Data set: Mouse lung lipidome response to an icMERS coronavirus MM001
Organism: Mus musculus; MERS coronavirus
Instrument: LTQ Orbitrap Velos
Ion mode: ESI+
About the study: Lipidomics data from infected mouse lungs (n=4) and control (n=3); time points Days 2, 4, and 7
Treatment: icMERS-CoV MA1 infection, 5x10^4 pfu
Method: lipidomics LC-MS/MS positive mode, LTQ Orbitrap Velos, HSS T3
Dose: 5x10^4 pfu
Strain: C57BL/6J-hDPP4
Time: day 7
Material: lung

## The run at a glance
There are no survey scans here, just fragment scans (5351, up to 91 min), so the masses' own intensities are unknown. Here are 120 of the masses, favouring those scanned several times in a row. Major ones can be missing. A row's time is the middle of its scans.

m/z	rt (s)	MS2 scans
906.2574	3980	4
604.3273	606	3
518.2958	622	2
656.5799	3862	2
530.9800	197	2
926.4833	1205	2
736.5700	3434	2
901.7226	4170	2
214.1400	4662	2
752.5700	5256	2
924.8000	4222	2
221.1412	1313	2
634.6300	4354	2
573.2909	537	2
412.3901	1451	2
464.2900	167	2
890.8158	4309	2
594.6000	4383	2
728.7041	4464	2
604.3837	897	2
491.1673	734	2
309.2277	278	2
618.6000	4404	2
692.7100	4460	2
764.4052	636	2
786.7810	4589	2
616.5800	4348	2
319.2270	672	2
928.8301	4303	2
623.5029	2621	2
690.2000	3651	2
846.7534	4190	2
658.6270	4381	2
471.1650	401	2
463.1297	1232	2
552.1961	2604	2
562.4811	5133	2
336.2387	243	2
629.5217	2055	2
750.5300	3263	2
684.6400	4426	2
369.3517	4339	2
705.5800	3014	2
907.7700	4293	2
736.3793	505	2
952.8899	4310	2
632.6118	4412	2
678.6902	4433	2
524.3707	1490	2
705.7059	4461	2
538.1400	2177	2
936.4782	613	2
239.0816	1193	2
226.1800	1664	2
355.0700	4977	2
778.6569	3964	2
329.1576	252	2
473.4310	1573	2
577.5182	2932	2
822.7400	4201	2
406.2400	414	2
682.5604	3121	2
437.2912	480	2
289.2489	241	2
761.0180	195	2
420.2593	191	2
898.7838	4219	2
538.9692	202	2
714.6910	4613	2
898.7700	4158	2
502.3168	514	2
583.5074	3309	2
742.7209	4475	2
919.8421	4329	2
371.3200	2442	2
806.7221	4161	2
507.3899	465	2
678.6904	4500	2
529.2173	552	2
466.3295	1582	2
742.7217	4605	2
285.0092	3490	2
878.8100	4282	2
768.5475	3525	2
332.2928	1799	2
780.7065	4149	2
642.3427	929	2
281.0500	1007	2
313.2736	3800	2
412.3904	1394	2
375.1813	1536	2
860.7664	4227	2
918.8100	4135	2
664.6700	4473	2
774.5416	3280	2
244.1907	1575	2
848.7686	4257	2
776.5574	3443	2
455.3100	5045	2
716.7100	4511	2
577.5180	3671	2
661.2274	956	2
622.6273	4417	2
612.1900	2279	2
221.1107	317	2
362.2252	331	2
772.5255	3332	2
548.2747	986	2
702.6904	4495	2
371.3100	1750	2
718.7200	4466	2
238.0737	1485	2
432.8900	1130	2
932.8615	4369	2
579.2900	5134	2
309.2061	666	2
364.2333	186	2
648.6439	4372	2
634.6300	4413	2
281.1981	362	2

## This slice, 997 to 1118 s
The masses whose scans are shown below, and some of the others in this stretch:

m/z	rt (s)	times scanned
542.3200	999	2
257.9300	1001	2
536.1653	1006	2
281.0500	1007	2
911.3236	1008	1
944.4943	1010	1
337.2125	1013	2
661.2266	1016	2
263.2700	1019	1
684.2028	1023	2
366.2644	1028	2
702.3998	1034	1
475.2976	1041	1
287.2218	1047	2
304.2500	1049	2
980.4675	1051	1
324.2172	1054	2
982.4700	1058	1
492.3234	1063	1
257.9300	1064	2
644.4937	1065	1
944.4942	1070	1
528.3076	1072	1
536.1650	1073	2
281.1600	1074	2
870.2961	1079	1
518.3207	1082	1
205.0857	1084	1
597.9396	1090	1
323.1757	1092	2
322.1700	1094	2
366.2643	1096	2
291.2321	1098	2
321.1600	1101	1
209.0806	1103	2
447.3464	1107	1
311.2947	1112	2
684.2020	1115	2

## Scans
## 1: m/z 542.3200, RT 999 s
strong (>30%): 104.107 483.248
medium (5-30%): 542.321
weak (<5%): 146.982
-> Ion C26H50NNaO7P+, likely [M+Na]+ of C26H50NO7P; structure open. Likely class: Glycerophospholipids.
Assigned peaks:
- 104.107 C5H14NO+
- 483.248 C23H41NaO7P+ (loss of C3H9N)
- 542.321 C26H50NNaO7P+ precursor

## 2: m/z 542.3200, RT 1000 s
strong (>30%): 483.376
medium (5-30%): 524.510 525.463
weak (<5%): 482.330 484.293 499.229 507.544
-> The ion is C26H50NNaO7P+. A better scan would help confirm this. Much of the strong signal is not assigned to this ion.

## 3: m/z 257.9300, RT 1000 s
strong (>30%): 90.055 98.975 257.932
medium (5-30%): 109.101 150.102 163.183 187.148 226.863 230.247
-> No confident match or formula.

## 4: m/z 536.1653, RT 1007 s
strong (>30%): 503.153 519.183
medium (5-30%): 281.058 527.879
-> Reads as siloxane background ion. A better scan would help confirm this.

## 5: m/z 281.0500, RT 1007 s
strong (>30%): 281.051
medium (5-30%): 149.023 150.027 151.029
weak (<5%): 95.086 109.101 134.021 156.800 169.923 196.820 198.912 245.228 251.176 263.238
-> By mass alone: 95.086 C7H11+.

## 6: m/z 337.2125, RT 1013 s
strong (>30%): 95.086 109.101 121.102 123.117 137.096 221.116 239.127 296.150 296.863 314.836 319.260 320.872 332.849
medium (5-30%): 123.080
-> By mass alone: 137.096 C9H13O+, 123.117 C9H15+, 121.102 C9H13+, 109.101 C8H13+, 95.086 C7H11+.

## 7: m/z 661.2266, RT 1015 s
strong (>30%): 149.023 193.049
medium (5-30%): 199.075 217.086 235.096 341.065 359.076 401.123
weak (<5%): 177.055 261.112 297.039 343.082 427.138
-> Ion formula probably C36H37O12+.
Assigned peaks:
- 149.023 C8H5O3+
- 177.055 C10H9O3+
- 193.049 C10H9O4+
- 199.075 C13H11O2+
- 217.086 C13H13O3+
- 235.096 C13H15O4+
- 341.065 C18H13O7+
- 359.076 C18H15O8+
- 401.123 C21H21O8+
- 427.138 C23H23O8+
Candidates for C36H36O12 [M+H]+, with the chance of each:
- CC1(C)COC(=O)c2ccccc2C(=O)OCCOC(=O)c2ccccc2C(=O)OCC(C)(C)COC(=O)c2ccccc2C(=O)OC1 (in silico) 15%
- not listed 85%

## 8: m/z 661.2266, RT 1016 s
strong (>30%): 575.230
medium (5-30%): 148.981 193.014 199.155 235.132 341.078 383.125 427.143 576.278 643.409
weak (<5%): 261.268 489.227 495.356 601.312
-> Ion formula probably C36H37O12+. A better scan would help confirm this.
Assigned peaks:
- 193.014 C9H5O5+
- 235.132 C14H19O3+
- 575.230 C33H35O9+ (loss of C3H2O3)
Candidates for C36H36O12 [M+H]+, with the chance of each:
- CC1(C)COC(=O)c2ccccc2C(=O)OCCOC(=O)c2ccccc2C(=O)OCC(C)(C)COC(=O)c2ccccc2C(=O)OC1 (in silico) 10%
- not listed 90%

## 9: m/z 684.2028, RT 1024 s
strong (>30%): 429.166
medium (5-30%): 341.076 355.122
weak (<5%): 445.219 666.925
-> Reads as siloxane background ion. A better scan would help confirm this.

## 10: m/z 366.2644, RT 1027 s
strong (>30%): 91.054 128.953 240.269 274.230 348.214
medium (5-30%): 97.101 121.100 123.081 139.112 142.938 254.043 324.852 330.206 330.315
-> Ion formula probably C21H36NO4+.
Assigned peaks:
- 91.054 C7H7+
- 97.101 C7H13+
- 121.100 C9H13+
- 123.081 C8H11O+
- 139.112 C9H15O+
- 274.230 C19H30O+•

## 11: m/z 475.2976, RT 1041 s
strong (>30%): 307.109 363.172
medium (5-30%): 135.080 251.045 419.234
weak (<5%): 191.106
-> Ion C28H44O4P+, likely [M+H]+ of C28H43O4P; structure open. Likely class: Organic phosphoric acids and derivatives.
Assigned peaks:
- 135.080 C9H11O+
- 251.045 C12H12O4P+
- 307.109 C16H20O4P+
- 363.172 C20H28O4P+
- 419.234 C24H36O4P+ (loss of C4H8)
Candidates for C28H43O4P [M+H]+, with the chance of each:
- bis(2,4-ditert-butylphenyl) hydrogen phosphate, CC(C)(C)c1ccc(OP(=O)(O)Oc2ccc(C(C)(C)C)cc2C(C)(C)C)c(C(C)(C)C)c1 35%
- not listed 65%

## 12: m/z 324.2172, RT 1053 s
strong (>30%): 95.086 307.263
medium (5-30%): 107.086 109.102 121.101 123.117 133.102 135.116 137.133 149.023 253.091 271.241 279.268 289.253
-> Ion formula probably C18H30NO4+.
Assigned peaks:
- 95.086 C7H11+
- 107.086 C8H11+
- 109.102 C8H13+
- 121.101 C9H13+
- 123.117 C9H15+
- 133.102 C10H13+
- 135.116 C10H15+
- 137.133 C10H17+
- 149.023 C8H5O3+

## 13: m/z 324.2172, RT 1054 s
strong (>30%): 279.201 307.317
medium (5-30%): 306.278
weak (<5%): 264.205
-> Ion formula probably C18H30NO4+. A better scan would help confirm this. Much of the strong signal is not assigned to this ion.

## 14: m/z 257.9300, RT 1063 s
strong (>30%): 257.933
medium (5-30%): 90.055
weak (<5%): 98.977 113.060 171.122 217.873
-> Unassigned.

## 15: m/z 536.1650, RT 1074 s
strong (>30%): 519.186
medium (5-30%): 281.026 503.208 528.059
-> Reads as siloxane background ion. A better scan would help confirm this.

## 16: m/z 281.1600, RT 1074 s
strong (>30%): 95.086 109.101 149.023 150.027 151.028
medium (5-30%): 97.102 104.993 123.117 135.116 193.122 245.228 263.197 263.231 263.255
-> By mass alone: 97.102 C7H13+.

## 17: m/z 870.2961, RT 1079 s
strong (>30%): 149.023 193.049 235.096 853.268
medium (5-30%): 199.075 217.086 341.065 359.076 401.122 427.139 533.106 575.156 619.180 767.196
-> Ion formula probably C46H48NO16+.
Assigned peaks:
- 149.023 C8H5O3+
- 193.049 C10H9O4+
- 199.075 C13H11O2+
- 217.086 C13H13O3+
- 235.096 C13H15O4+
- 341.065 C18H13O7+
- 359.076 C18H15O8+
- 401.122 C21H21O8+
- 427.139 C23H23O8+
- 533.106 C28H21O11+
- 575.156 C31H27O11+
- 619.180 C33H31O12+
- 767.196 C41H35O15+
- 853.268 C46H45O16+ (loss of NH3)

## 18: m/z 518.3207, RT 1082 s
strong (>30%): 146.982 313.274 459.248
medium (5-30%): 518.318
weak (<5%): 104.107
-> Ion C24H50NNaO7P+, likely [M+Na]+ of C24H50NO7P; structure open. Likely class: Glycerophospholipids.
Assigned peaks:
- 104.107 C5H14NO+
- 146.982 C2H5NaO4P+
- 313.274 C19H37O3+
- 459.248 C21H41NaO7P+ (loss of C3H9N)
- 518.318 C24H50NNaO7P+ precursor

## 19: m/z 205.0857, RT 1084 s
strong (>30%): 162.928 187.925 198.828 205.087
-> Ion formula probably C12H13O3+.

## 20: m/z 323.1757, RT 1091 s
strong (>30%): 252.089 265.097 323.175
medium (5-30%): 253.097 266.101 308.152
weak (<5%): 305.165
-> [M+H]+ of C20H22N2O2; a weak lead is 1-(methylamino)-4-(pentylamino)anthracene-9,10-dione, CCCCCNc1ccc(NC)c2c1C(=O)c1ccccc1C2=O or something close to it. Likely class: Anthracenes.
Assigned peaks:
- 252.089 C15H12N2O2+•
- 253.097 C15H13N2O2+ (loss of C5H10)
- 265.097 C16H13N2O2+ (loss of C4H10)
- 305.165 C20H21N2O+ (loss of H2O)
- 308.152 C19H20N2O2+•
- 323.175 C20H23N2O2+ precursor
Candidates for C20H22N2O2 [M+H]+, with the chance of each:
- 1-(methylamino)-4-(pentylamino)anthracene-9,10-dione, CCCCCNc1ccc(NC)c2c1C(=O)c1ccccc1C2=O 13%
- not listed 87%

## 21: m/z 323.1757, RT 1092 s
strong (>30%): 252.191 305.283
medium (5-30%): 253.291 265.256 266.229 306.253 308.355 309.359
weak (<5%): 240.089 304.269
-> The ion is C20H23N2O2+. A better scan would help confirm this.

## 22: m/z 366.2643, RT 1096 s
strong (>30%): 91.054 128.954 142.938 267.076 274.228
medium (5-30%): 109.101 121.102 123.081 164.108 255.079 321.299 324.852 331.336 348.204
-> By mass alone: 164.108 C10H14NO+, 121.102 C9H13+, 109.101 C8H13+, 91.054 C7H7+.

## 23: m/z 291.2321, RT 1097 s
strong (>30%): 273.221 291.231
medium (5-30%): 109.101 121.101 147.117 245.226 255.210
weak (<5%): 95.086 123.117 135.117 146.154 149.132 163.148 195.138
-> Ion C19H31O2+, likely [M+H]+ of C19H30O2; structure open.
Assigned peaks:
- 95.086 C7H11+
- 109.101 C8H13+
- 121.101 C9H13+
- 123.117 C9H15+
- 135.117 C10H15+
- 147.117 C11H15+
- 149.132 C11H17+
- 163.148 C12H19+
- 195.138 C12H19O2+ (loss of C7H12)
- 245.226 C18H29+ (loss of CH2O2)
- 255.210 C19H27+ (loss of 2 H2O)
- 273.221 C19H29O+ (loss of H2O)
- 291.231 C19H31O2+ precursor

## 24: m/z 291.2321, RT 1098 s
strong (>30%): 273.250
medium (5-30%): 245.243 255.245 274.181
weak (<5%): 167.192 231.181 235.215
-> The ion is C19H31O2+. A better scan would help confirm this. Much of the strong signal is not assigned to this ion.

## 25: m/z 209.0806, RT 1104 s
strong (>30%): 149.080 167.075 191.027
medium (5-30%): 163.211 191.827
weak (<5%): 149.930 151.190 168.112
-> Ion formula probably C11H13O4+. Much of the strong signal is not assigned to this ion.

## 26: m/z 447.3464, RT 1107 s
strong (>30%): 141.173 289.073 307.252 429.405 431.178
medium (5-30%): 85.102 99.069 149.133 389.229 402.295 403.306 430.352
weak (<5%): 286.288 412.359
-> Ion formula probably C28H47O4+. Much of the strong signal is not assigned to this ion.

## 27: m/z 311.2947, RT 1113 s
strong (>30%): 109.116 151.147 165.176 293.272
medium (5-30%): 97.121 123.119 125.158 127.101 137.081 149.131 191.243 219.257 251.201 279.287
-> Ion formula probably C20H39O2+. Much of the strong signal is not assigned to this ion.

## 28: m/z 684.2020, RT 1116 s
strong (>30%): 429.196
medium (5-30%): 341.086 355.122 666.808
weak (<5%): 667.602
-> Reads as siloxane background ion. A better scan would help confirm this.

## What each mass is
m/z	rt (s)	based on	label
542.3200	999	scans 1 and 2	probably C26H50NO7P [M+Na]+
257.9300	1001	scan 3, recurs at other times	unassigned (perhaps background, or a peak's tail)
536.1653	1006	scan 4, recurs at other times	probably a siloxane background ion (perhaps background, or a peak's tail)
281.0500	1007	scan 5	unassigned
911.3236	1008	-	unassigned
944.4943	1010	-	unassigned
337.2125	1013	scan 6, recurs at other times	unassigned (perhaps background, or a peak's tail)
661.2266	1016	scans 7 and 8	tentatively C36H37O12+
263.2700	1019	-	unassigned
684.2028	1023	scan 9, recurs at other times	probably a siloxane background ion (perhaps background, or a peak's tail)
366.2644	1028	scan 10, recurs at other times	tentatively C21H36NO4+ (perhaps background, or a peak's tail)
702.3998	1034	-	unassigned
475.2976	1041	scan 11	probably C28H43O4P [M+H]+
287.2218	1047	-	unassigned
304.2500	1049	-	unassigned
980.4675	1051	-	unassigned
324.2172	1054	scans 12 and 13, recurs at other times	tentatively C18H30NO4+ (perhaps background, or a peak's tail)
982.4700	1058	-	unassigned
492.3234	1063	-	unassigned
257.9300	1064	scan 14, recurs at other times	unassigned (perhaps background, or a peak's tail)
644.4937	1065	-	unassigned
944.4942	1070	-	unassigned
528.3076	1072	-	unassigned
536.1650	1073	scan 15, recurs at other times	probably a siloxane background ion (perhaps background, or a peak's tail)
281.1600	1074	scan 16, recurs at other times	unassigned (perhaps background, or a peak's tail)
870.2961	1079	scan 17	tentatively C46H48NO16+
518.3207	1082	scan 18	probably C24H50NO7P [M+Na]+
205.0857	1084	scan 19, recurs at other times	tentatively C12H13O3+ (perhaps background, or a peak's tail)
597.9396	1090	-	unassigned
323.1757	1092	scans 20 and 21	tentatively 1-(methylamino)-4-(pentylamino)anthracene-9,10-dione or an isomer, C20H22N2O2 [M+H]+
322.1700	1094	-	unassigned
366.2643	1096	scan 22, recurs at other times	unassigned (perhaps background, or a peak's tail)
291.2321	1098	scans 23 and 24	probably C19H30O2 [M+H]+
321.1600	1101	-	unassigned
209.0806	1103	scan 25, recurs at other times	tentatively C11H13O4+ (the spectrum may be mixed) (perhaps background, or a peak's tail)
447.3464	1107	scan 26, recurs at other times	tentatively C28H47O4+ (the spectrum may be mixed) (perhaps background, or a peak's tail)
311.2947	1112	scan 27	tentatively C20H39O2+ (the spectrum may be mixed)
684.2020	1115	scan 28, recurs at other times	probably a siloxane background ion (perhaps background, or a peak's tail)